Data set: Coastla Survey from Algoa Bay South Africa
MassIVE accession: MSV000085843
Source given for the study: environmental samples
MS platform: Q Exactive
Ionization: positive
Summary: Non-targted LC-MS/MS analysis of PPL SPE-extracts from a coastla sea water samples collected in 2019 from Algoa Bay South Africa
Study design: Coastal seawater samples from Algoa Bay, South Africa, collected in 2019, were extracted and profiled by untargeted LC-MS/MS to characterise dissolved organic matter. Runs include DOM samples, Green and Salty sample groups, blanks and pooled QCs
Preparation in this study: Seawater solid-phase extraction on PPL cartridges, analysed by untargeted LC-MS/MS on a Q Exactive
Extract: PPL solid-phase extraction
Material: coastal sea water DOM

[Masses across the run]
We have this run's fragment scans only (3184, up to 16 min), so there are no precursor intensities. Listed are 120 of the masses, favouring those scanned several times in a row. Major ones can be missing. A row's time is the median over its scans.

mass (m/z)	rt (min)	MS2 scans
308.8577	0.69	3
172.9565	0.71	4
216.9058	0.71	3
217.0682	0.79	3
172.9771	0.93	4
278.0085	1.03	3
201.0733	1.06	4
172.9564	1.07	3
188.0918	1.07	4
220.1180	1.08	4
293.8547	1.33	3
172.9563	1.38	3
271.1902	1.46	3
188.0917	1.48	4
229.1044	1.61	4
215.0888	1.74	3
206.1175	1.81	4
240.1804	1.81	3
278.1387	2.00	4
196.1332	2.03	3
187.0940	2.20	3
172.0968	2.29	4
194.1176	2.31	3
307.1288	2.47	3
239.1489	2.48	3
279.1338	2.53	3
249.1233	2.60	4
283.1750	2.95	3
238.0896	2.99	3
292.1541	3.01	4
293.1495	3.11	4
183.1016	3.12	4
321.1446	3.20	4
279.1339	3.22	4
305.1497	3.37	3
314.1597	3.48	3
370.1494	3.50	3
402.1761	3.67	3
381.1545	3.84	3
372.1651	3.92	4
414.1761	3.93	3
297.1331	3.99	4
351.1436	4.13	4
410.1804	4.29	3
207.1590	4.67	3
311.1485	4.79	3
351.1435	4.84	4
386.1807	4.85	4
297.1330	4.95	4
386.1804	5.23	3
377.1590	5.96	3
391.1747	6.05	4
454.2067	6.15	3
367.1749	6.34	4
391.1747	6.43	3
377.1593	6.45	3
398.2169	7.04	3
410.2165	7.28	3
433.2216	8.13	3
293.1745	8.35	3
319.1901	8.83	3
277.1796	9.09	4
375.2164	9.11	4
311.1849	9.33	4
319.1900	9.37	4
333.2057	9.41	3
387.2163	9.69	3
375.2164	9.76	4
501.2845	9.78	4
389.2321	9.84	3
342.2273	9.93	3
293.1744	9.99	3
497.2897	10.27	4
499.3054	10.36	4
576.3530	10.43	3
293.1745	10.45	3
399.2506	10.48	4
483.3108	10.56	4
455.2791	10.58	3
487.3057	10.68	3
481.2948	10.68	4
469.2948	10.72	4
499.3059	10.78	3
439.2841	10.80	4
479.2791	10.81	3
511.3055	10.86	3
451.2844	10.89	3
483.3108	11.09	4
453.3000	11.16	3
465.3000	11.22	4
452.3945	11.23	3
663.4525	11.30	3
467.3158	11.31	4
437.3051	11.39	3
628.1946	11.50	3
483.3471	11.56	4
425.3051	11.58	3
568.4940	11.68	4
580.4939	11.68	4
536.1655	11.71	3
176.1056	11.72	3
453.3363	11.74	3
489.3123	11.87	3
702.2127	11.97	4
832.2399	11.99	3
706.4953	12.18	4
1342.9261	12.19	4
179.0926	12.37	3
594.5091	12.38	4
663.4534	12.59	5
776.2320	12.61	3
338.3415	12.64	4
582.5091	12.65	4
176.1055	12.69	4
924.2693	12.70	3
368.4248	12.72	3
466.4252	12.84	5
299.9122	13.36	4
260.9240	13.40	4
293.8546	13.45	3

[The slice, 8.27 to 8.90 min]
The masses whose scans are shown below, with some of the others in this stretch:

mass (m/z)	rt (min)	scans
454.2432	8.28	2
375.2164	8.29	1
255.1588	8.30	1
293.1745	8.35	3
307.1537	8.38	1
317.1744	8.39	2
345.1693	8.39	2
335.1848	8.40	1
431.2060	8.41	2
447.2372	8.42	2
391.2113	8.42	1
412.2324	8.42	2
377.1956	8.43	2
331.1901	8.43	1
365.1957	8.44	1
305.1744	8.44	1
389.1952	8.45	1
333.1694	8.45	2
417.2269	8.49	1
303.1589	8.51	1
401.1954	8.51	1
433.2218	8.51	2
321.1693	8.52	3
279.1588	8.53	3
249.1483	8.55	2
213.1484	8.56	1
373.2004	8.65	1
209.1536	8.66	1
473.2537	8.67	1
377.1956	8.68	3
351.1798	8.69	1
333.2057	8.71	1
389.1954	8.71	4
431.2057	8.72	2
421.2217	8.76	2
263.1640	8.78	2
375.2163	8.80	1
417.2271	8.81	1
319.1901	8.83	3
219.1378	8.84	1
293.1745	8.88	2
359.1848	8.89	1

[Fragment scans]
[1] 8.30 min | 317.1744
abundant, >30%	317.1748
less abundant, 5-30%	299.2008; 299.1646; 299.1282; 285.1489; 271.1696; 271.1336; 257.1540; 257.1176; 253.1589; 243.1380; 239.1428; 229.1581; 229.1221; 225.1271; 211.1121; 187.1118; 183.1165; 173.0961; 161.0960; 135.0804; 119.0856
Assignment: The ion is C19H25O4+. (p = 1.00).
Fragment ions:
119.0856: C9H11+
183.1165: C14H15+
211.1121: C15H15O+
225.1271: C16H17O+ loss of C3H8O3
229.1221: C15H17O2+ loss of C4H8O2
229.1581: C16H21O+ loss of C3H4O3
239.1428: C17H19O+ loss of C2H6O3
243.1380: C16H19O2+ loss of C3H6O2
253.1589: C18H21O+ loss of CH2O2 + H2O
257.1176: C16H17O3+ loss of C3H8O
257.1540: C17H21O2+ loss of C2H4O2
271.1336: C17H19O3+ loss of C2H6O
271.1696: C18H23O2+ loss of CH2O2
285.1489: C18H21O3+ loss of CH4O
299.1646: C19H23O3+ loss of H2O
317.1748: C19H25O4+ precursor

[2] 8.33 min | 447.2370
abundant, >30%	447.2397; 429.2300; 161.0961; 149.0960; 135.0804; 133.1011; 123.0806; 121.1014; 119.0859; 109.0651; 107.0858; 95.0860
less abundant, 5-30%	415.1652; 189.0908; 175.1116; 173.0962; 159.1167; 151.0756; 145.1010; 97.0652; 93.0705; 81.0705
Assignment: Likely formula C25H34O7 ([M+H]+, ion C25H35O7+). (p = 0.84).
Fragment ions:
81.0705: C6H9+
93.0705: C7H9+
95.0860: C7H11+
97.0652: C6H9O+
107.0858: C8H11+
109.0651: C7H9O+
119.0859: C9H11+
151.0756: C9H11O2+
189.0908: C12H13O2+
447.2397: C25H35O7+ precursor

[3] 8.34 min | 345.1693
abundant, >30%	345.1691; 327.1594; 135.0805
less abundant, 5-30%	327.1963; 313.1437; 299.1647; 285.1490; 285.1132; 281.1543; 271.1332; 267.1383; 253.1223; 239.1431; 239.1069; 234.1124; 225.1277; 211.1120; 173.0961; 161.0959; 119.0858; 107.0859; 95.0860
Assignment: The ion is C20H25O5+. (p = 1.00).
Fragment ions:
95.0860: C7H11+
107.0859: C8H11+
119.0858: C9H11+
211.1120: C15H15O+
225.1277: C16H17O+
239.1069: C16H15O2+
239.1431: C17H19O+
253.1223: C17H17O2+ loss of C3H8O3
267.1383: C18H19O2+ loss of C2H6O3
271.1332: C17H19O3+ loss of C3H6O2
281.1543: C19H21O2+ loss of CH2O2 + H2O
285.1132: C17H17O4+ loss of C3H8O
285.1490: C18H21O3+ loss of C2H4O2
299.1647: C19H23O3+ loss of CH2O2
313.1437: C19H21O4+ loss of CH4O
327.1594: C20H23O4+ loss of H2O
345.1691: C20H25O5+ precursor

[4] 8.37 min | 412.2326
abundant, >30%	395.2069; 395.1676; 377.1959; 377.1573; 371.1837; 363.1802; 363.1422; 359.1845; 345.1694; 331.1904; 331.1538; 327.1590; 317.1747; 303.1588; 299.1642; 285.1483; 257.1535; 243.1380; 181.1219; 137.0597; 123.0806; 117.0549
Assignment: Likely formula C21H30O7 ([M+NH4]+, ion C21H34NO7+). (p = 0.97).
Fragment ions:
117.0549: C5H9O3+
137.0597: C8H9O2+
181.1219: C11H17O2+
285.1483: C18H21O3+
299.1642: C19H23O3+
303.1588: C18H23O4+
317.1747: C19H25O4+
327.1590: C20H23O4+
331.1538: C19H23O5+
331.1904: C20H27O4+
345.1694: C20H25O5+
363.1802: C20H27O6+
377.1959: C21H29O6+ loss of H2O + NH3
395.2069: C21H31O7+ loss of NH3

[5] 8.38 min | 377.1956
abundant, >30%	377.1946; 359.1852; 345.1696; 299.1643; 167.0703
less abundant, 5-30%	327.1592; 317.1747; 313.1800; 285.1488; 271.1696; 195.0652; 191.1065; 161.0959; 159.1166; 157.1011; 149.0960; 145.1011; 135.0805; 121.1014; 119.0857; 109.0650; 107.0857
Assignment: The ion is C21H29O6+. (p = 1.00). Likely class: Prenol lipids.
Fragment ions:
107.0857: C8H11+
109.0650: C7H9O+
119.0857: C9H11+
167.0703: C9H11O3+
191.1065: C12H15O2+
195.0652: C10H11O4+
271.1696: C18H23O2+
285.1488: C18H21O3+ loss of C3H8O3
299.1643: C19H23O3+ loss of C2H6O3
313.1800: C20H25O3+ loss of CH2O2 + H2O
317.1747: C19H25O4+ loss of C2H4O2
327.1592: C20H23O4+
345.1696: C20H25O5+ loss of CH4O
359.1852: C21H27O5+ loss of H2O
377.1946: C21H29O6+ precursor

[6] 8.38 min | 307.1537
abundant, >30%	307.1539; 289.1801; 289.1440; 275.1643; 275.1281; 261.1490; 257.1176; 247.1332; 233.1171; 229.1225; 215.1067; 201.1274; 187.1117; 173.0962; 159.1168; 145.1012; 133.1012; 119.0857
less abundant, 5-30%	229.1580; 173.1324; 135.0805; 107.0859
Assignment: The ion is C17H23O5+. (p = 1.00).
Fragment ions:
107.0859: C8H11+
119.0857: C9H11+
173.1324: C13H17+
201.1274: C14H17O+
215.1067: C14H15O2+ loss of C3H8O3
229.1225: C15H17O2+ loss of C2H6O3
233.1171: C14H17O3+ loss of C3H6O2
247.1332: C15H19O3+ loss of C2H4O2
257.1176: C16H17O3+
261.1490: C16H21O3+ loss of CH2O2
275.1281: C16H19O4+ loss of CH4O
289.1440: C17H21O4+ loss of H2O
307.1539: C17H23O5+ precursor

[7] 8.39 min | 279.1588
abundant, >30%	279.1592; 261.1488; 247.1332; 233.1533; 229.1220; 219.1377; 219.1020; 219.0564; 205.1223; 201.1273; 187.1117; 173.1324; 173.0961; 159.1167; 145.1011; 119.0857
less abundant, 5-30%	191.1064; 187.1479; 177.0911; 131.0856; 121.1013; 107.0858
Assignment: Likely formula C16H22O4 ([M+H]+, ion C16H23O4+). (p = 0.88).
Fragment ions:
107.0858: C8H11+
119.0857: C9H11+
131.0856: C10H11+
173.1324: C13H17+
177.0911: C11H13O2+
187.1479: C14H19+ loss of C2H4O4
191.1064: C12H15O2+ loss of C4H8O2
201.1273: C14H17O+ loss of C2H6O3
205.1223: C13H17O2+ loss of C3H6O2
219.1020: C13H15O3+ loss of C3H8O
219.1377: C14H19O2+ loss of C2H4O2
229.1220: C15H17O2+
233.1533: C15H21O2+ loss of CH2O2
247.1332: C15H19O3+ loss of CH4O
261.1488: C16H21O3+ loss of H2O
279.1592: C16H23O4+ precursor

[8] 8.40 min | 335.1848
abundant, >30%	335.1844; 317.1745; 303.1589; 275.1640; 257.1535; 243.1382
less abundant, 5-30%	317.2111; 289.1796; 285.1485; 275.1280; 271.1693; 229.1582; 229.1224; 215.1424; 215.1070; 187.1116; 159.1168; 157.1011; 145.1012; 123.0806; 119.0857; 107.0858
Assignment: The ion is C19H27O5+. (p = 1.00).
Fragment ions:
107.0858: C8H11+
119.0857: C9H11+
215.1070: C14H15O2+
215.1424: C15H19O+
229.1224: C15H17O2+
229.1582: C16H21O+
243.1382: C16H19O2+ loss of C3H8O3
257.1535: C17H21O2+ loss of C2H6O3
271.1693: C18H23O2+ loss of CH2O2 + H2O
275.1280: C16H19O4+ loss of C3H8O
275.1640: C17H23O3+ loss of C2H4O2
285.1485: C18H21O3+
289.1796: C18H25O3+ loss of CH2O2
303.1589: C18H23O4+ loss of CH4O
317.1745: C19H25O4+ loss of H2O
335.1844: C19H27O5+ precursor

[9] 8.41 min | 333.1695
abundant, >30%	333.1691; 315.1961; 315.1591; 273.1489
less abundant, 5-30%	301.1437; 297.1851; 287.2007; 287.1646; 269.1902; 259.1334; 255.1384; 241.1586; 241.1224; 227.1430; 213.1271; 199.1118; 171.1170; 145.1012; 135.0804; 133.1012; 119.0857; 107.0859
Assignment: The ion is C19H25O5+. (p = 1.00).
Fragment ions:
107.0859: C8H11+
119.0857: C9H11+
171.1170: C13H15+
199.1118: C14H15O+
213.1271: C15H17O+
227.1430: C16H19O+
241.1224: C16H17O2+ loss of C3H8O3
241.1586: C17H21O+ loss of C2H4O4
255.1384: C17H19O2+ loss of C2H6O3
259.1334: C16H19O3+ loss of C3H6O2
273.1489: C17H21O3+ loss of C2H4O2
287.1646: C18H23O3+ loss of CH2O2
301.1437: C18H21O4+ loss of CH4O
315.1591: C19H23O4+ loss of H2O
333.1691: C19H25O5+ precursor

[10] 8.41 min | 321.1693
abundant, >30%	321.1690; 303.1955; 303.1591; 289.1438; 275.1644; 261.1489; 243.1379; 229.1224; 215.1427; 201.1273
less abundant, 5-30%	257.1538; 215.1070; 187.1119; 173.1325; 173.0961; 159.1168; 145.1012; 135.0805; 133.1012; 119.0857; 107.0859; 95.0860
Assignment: Likely formula C18H24O5 ([M+H]+, ion C18H25O5+). (p = 0.88).
Fragment ions:
95.0860: C7H11+
107.0859: C8H11+
119.0857: C9H11+
173.1325: C13H17+
201.1273: C14H17O+
215.1070: C14H15O2+
215.1427: C15H19O+
229.1224: C15H17O2+ loss of C3H8O3
243.1379: C16H19O2+ loss of C2H6O3
257.1538: C17H21O2+ loss of CH2O2 + H2O
261.1489: C16H21O3+ loss of C2H4O2
275.1644: C17H23O3+ loss of CH2O2
289.1438: C17H21O4+ loss of CH4O
303.1591: C18H23O4+ loss of H2O
321.1690: C18H25O5+ precursor

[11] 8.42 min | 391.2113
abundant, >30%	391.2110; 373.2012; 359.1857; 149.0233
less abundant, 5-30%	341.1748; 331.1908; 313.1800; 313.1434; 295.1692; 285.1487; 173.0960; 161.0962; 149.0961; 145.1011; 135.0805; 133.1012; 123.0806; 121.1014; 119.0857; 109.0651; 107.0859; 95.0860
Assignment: The ion is C22H31O6+. (p = 1.00).
Fragment ions:
95.0860: C7H11+
107.0859: C8H11+
109.0651: C7H9O+
119.0857: C9H11+
149.0233: C8H5O3+
285.1487: C18H21O3+
295.1692: C20H23O2+
313.1434: C19H21O4+
313.1800: C20H25O3+ loss of C2H6O3
331.1908: C20H27O4+ loss of C2H4O2
341.1748: C21H25O4+
359.1857: C21H27O5+ loss of CH4O
373.2012: C22H29O5+ loss of H2O
391.2110: C22H31O6+ precursor

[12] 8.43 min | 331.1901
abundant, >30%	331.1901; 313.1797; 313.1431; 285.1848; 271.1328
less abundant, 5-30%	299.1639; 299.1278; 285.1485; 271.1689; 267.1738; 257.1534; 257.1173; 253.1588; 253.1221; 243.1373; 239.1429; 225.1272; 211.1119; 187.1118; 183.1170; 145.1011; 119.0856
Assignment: The ion is C20H27O4+. (p = 1.00).
Fragment ions:
119.0856: C9H11+
183.1170: C14H15+
211.1119: C15H15O+
225.1272: C16H17O+
239.1429: C17H19O+ loss of C3H8O3
243.1373: C16H19O2+ loss of C4H8O2
253.1221: C17H17O2+
253.1588: C18H21O+ loss of C2H6O3
257.1173: C16H17O3+ loss of C4H10O
257.1534: C17H21O2+ loss of C3H6O2
267.1738: C19H23O+ loss of CH2O2 + H2O
271.1328: C17H19O3+ loss of C3H8O
271.1689: C18H23O2+ loss of C2H4O2
285.1485: C18H21O3+ loss of C2H6O
285.1848: C19H25O2+ loss of CH2O2
299.1639: C19H23O3+ loss of CH4O
313.1797: C20H25O3+ loss of H2O
331.1901: C20H27O4+ precursor

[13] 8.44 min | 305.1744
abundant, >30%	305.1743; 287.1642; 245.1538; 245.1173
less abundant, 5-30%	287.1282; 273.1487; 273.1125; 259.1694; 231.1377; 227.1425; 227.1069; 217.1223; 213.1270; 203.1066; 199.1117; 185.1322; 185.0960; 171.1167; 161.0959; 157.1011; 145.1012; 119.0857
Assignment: The ion is C18H25O4+. (p = 1.00).
Fragment ions:
119.0857: C9H11+
171.1167: C13H15+
185.0960: C13H13O+
185.1322: C14H17+
199.1117: C14H15O+
203.1066: C13H15O2+
213.1270: C15H17O+ loss of C3H8O3
217.1223: C14H17O2+ loss of C4H8O2
227.1069: C15H15O2+
227.1425: C16H19O+ loss of C2H6O3
231.1377: C15H19O2+ loss of C3H6O2
245.1173: C15H17O3+ loss of C3H8O
245.1538: C16H21O2+ loss of C2H4O2
259.1694: C17H23O2+ loss of CH2O2
273.1487: C17H21O3+ loss of CH4O
287.1642: C18H23O3+ loss of H2O
305.1743: C18H25O4+ precursor

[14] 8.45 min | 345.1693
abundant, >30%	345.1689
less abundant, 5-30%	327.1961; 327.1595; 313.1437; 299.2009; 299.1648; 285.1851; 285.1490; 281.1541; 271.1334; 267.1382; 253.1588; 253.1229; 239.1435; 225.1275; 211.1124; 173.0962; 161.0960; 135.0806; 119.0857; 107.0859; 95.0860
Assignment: The ion is C20H25O5+. (p = 1.00).
Fragment ions:
95.0860: C7H11+
107.0859: C8H11+
119.0857: C9H11+
211.1124: C15H15O+
225.1275: C16H17O+
239.1435: C17H19O+
253.1229: C17H17O2+ loss of C3H8O3
253.1588: C18H21O+ loss of C2H4O4
267.1382: C18H19O2+ loss of C2H6O3
271.1334: C17H19O3+ loss of C3H6O2
281.1541: C19H21O2+ loss of CH2O2 + H2O
285.1490: C18H21O3+ loss of C2H4O2
299.1648: C19H23O3+ loss of CH2O2
313.1437: C19H21O4+ loss of CH4O
327.1595: C20H23O4+ loss of H2O
345.1689: C20H25O5+ precursor

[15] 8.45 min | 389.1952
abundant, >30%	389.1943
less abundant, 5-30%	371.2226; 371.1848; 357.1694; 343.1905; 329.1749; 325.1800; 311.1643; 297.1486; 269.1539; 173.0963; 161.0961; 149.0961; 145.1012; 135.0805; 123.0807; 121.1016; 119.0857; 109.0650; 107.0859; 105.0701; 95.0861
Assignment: The ion is C22H29O6+. (p = 1.00).
Fragment ions:
95.0861: C7H11+
105.0701: C8H9+
107.0859: C8H11+
109.0650: C7H9O+
119.0857: C9H11+
269.1539: C18H21O2+
297.1486: C19H21O3+ loss of C3H8O3
311.1643: C20H23O3+ loss of C2H6O3
325.1800: C21H25O3+ loss of CH2O2 + H2O
329.1749: C20H25O4+ loss of C2H4O2
343.1905: C21H27O4+ loss of CH2O2
357.1694: C21H25O5+ loss of CH4O
371.1848: C22H27O5+ loss of H2O
389.1943: C22H29O6+ precursor

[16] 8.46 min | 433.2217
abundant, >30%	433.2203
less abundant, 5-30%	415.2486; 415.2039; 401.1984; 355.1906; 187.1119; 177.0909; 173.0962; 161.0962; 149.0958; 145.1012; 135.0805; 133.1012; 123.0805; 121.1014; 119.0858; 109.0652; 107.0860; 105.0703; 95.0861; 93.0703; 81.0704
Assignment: Likely formula C24H32O7 ([M+H]+, ion C24H33O7+). (p = 0.70).
Fragment ions:
81.0704: C6H9+
93.0703: C7H9+
95.0861: C7H11+
105.0703: C8H9+
107.0860: C8H11+
109.0652: C7H9O+
119.0858: C9H11+
177.0909: C11H13O2+
355.1906: C22H27O4+ loss of C2H6O3
433.2203: C24H33O7+ precursor

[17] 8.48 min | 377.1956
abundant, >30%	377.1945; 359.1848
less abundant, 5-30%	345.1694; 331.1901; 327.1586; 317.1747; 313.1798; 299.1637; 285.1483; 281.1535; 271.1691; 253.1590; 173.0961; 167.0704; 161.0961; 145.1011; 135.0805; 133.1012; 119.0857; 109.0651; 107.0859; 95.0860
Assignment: The ion is C21H29O6+. (p = 1.00). Likely class: Prenol lipids.
Fragment ions:
95.0860: C7H11+
107.0859: C8H11+
109.0651: C7H9O+
119.0857: C9H11+
167.0704: C9H11O3+
253.1590: C18H21O+
271.1691: C18H23O2+
281.1535: C19H21O2+
285.1483: C18H21O3+ loss of C3H8O3
299.1637: C19H23O3+ loss of C2H6O3
313.1798: C20H25O3+ loss of CH2O2 + H2O
317.1747: C19H25O4+ loss of C2H4O2
327.1586: C20H23O4+
331.1901: C20H27O4+ loss of CH2O2
345.1694: C20H25O5+ loss of CH4O
359.1848: C21H27O5+ loss of H2O
377.1945: C21H29O6+ precursor

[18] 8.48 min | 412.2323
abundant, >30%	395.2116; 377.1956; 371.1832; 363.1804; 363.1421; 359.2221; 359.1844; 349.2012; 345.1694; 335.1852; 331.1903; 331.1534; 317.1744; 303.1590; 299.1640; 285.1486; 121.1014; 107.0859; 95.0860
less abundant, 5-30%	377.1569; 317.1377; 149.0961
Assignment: Likely formula C21H30O7 ([M+NH4]+, ion C21H34NO7+). (p = 0.96).
Fragment ions:
95.0860: C7H11+
107.0859: C8H11+
285.1486: C18H21O3+
299.1640: C19H23O3+
303.1590: C18H23O4+
317.1744: C19H25O4+
331.1903: C20H27O4+
335.1852: C19H27O5+ loss of C2H7NO2
345.1694: C20H25O5+
349.2012: C20H29O5+ loss of CH5NO2
363.1804: C20H27O6+
377.1956: C21H29O6+ loss of H2O + NH3

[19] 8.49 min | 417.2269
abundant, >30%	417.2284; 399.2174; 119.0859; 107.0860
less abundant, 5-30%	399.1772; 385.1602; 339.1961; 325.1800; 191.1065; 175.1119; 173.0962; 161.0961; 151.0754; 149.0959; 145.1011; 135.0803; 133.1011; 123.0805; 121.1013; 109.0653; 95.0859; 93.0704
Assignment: The ion is C24H33O6+. (p = 1.00).
Fragment ions:
93.0704: C7H9+
95.0859: C7H11+
107.0860: C8H11+
109.0653: C7H9O+
119.0859: C9H11+
151.0754: C9H11O2+
191.1065: C12H15O2+
325.1800: C21H25O3+ loss of C3H8O3
339.1961: C22H27O3+ loss of C2H6O3
399.2174: C24H31O5+ loss of H2O
417.2284: C24H33O6+ precursor

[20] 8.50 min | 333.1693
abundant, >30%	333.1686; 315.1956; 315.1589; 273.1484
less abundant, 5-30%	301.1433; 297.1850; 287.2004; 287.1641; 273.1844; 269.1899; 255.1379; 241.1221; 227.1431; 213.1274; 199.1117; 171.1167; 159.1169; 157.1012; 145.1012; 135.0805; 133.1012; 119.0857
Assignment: The ion is C19H25O5+. (p = 1.00).
Fragment ions:
119.0857: C9H11+
171.1167: C13H15+
199.1117: C14H15O+
213.1274: C15H17O+
227.1431: C16H19O+
241.1221: C16H17O2+ loss of C3H8O3
255.1379: C17H19O2+ loss of C2H6O3
273.1484: C17H21O3+ loss of C2H4O2
287.1641: C18H23O3+ loss of CH2O2
301.1433: C18H21O4+ loss of CH4O
315.1589: C19H23O4+ loss of H2O
333.1686: C19H25O5+ precursor

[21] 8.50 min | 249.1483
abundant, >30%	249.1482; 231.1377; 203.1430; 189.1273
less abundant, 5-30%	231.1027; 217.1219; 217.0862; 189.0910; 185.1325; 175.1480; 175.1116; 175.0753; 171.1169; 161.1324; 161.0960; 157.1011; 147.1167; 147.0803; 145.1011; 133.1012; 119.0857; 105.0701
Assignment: The ion is C15H21O3+. (p = 1.00). Likely class: Prenol lipids.
Fragment ions:
105.0701: C8H9+
119.0857: C9H11+
147.0803: C10H11O+
147.1167: C11H15+
161.1324: C12H17+ loss of C3H4O3
171.1169: C13H15+ loss of C2H6O3
175.0753: C11H11O2+ loss of C4H10O
175.1480: C13H19+ loss of C2H2O3
185.1325: C14H17+ loss of CH2O2 + H2O
189.0910: C12H13O2+ loss of C3H8O
189.1273: C13H17O+ loss of C2H4O2
203.1430: C14H19O+ loss of CH2O2
217.1219: C14H17O2+ loss of CH4O
231.1377: C15H19O2+ loss of H2O
249.1482: C15H21O3+ precursor

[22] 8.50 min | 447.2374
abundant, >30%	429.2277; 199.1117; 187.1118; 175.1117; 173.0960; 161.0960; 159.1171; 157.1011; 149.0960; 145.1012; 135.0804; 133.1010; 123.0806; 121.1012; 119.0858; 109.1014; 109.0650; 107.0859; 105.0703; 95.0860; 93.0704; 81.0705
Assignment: The ion is C25H35O7+. (p = 1.00).
Fragment ions:
81.0705: C6H9+
93.0704: C7H9+
95.0860: C7H11+
105.0703: C8H9+
107.0859: C8H11+
109.0650: C7H9O+
109.1014: C8H13+
119.0858: C9H11+
199.1117: C14H15O+
429.2277: C25H33O6+ loss of H2O

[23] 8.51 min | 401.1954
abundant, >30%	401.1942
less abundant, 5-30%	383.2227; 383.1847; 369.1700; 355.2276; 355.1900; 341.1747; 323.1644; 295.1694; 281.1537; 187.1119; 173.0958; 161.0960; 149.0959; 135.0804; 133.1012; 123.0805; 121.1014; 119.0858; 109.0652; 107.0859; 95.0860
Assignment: The ion is C23H29O6+. (p = 0.99).
Fragment ions:
95.0860: C7H11+
107.0859: C8H11+
109.0652: C7H9O+
119.0858: C9H11+
281.1537: C19H21O2+
295.1694: C20H23O2+
323.1644: C21H23O3+ loss of C2H6O3
341.1747: C21H25O4+ loss of C2H4O2
355.1900: C22H27O4+ loss of CH2O2
369.1700: C22H25O5+ loss of CH4O
401.1942: C23H29O6+ precursor

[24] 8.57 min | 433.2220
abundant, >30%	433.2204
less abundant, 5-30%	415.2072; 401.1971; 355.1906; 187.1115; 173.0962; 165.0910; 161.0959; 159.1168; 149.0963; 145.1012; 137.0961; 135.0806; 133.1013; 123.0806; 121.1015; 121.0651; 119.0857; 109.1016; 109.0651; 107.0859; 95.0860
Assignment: Likely formula C24H32O7 ([M+H]+, ion C24H33O7+). (p = 0.83).
Fragment ions:
95.0860: C7H11+
107.0859: C8H11+
109.0651: C7H9O+
109.1016: C8H13+
119.0857: C9H11+
121.0651: C8H9O+
137.0961: C9H13O+
165.0910: C10H13O2+
355.1906: C22H27O4+ loss of C2H6O3
401.1971: C23H29O6+ loss of CH4O
433.2204: C24H33O7+ precursor

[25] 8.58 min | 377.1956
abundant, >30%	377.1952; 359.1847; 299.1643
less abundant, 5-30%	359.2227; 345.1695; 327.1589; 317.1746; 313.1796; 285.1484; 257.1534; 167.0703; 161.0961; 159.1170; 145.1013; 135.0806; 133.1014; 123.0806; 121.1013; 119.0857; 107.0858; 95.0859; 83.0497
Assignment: Likely formula C21H28O6 ([M+H]+, ion C21H29O6+). (p = 0.86). Likely class: Prenol lipids.
Fragment ions:
83.0497: C5H7O+
95.0859: C7H11+
107.0858: C8H11+
119.0857: C9H11+
167.0703: C9H11O3+
257.1534: C17H21O2+
285.1484: C18H21O3+ loss of C3H8O3
299.1643: C19H23O3+ loss of C2H6O3
313.1796: C20H25O3+ loss of CH2O2 + H2O
317.1746: C19H25O4+ loss of C2H4O2
327.1589: C20H23O4+
345.1695: C20H25O5+ loss of CH4O
377.1952: C21H29O6+ precursor

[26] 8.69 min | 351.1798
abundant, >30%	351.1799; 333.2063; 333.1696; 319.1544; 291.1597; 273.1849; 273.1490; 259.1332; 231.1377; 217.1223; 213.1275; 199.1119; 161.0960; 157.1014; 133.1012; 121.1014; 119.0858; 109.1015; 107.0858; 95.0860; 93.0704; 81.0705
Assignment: Likely formula C19H26O6 ([M+H]+, ion C19H27O6+). (p = 0.88).
Fragment ions:
81.0705: C6H9+
93.0704: C7H9+
95.0860: C7H11+
107.0858: C8H11+
109.1015: C8H13+
119.0858: C9H11+
199.1119: C14H15O+
213.1275: C15H17O+
217.1223: C14H17O2+
231.1377: C15H19O2+
259.1332: C16H19O3+ loss of C3H8O3
273.1490: C17H21O3+ loss of C2H6O3
273.1849: C18H25O2+ loss of CH2O4
291.1597: C17H23O4+ loss of C2H4O2
319.1544: C18H23O5+ loss of CH4O
333.1696: C19H25O5+ loss of H2O
351.1799: C19H27O6+ precursor

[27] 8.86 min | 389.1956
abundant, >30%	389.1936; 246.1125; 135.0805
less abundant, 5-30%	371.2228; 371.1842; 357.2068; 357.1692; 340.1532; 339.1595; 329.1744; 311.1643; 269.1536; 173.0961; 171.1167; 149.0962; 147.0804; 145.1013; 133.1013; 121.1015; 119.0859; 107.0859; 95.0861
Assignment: Neutral losses: CH4O to 357.1692, C2H4O2 to 329.1744. Small ions: 171.1167 C13H15+, 119.0859 C9H11+, 107.0859 C8H11+, 95.0861 C7H11+.

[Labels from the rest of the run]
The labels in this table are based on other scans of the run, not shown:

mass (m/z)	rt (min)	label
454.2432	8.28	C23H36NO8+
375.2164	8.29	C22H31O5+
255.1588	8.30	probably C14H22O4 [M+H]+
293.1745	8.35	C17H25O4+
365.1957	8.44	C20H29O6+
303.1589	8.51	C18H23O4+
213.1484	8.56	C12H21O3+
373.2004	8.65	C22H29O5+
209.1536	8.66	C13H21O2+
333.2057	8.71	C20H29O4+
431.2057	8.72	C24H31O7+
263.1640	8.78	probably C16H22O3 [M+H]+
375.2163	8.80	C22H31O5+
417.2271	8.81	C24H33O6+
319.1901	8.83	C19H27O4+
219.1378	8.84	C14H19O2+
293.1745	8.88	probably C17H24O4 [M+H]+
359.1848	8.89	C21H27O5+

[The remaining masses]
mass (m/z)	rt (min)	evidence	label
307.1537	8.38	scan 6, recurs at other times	C17H23O5+ (perhaps background, or a peak's tail)
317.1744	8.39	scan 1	C19H25O4+
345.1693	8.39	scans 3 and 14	C20H25O5+
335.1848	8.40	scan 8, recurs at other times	C19H27O5+ (perhaps background, or a peak's tail)
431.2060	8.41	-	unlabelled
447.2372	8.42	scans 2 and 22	probably C25H34O7 [M+H]+
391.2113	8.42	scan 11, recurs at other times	C22H31O6+ (perhaps background, or a peak's tail)
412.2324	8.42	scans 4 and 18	probably C21H30O7 [M+NH4]+
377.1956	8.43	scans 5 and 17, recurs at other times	C21H29O6+ (perhaps background, or a peak's tail)
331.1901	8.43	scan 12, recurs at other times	C20H27O4+ (perhaps background, or a peak's tail)
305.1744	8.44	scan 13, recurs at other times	C18H25O4+ (perhaps background, or a peak's tail)
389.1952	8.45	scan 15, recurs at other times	C22H29O6+ (perhaps background, or a peak's tail)
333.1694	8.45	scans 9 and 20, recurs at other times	C19H25O5+ (perhaps background, or a peak's tail)
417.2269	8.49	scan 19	C24H33O6+
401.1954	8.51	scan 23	C23H29O6+
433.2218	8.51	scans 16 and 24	probably C24H32O7 [M+H]+
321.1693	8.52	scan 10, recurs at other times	probably C18H24O5 [M+H]+ (perhaps background, or a peak's tail)
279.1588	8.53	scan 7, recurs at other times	probably C16H22O4 [M+H]+ (perhaps background, or a peak's tail)
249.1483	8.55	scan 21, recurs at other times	C15H21O3+ (perhaps background, or a peak's tail)
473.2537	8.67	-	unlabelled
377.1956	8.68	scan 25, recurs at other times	probably C21H28O6 [M+H]+ (perhaps background, or a peak's tail)
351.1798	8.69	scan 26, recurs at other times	probably C19H26O6 [M+H]+ (perhaps background, or a peak's tail)
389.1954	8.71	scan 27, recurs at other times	unlabelled (perhaps background, or a peak's tail)
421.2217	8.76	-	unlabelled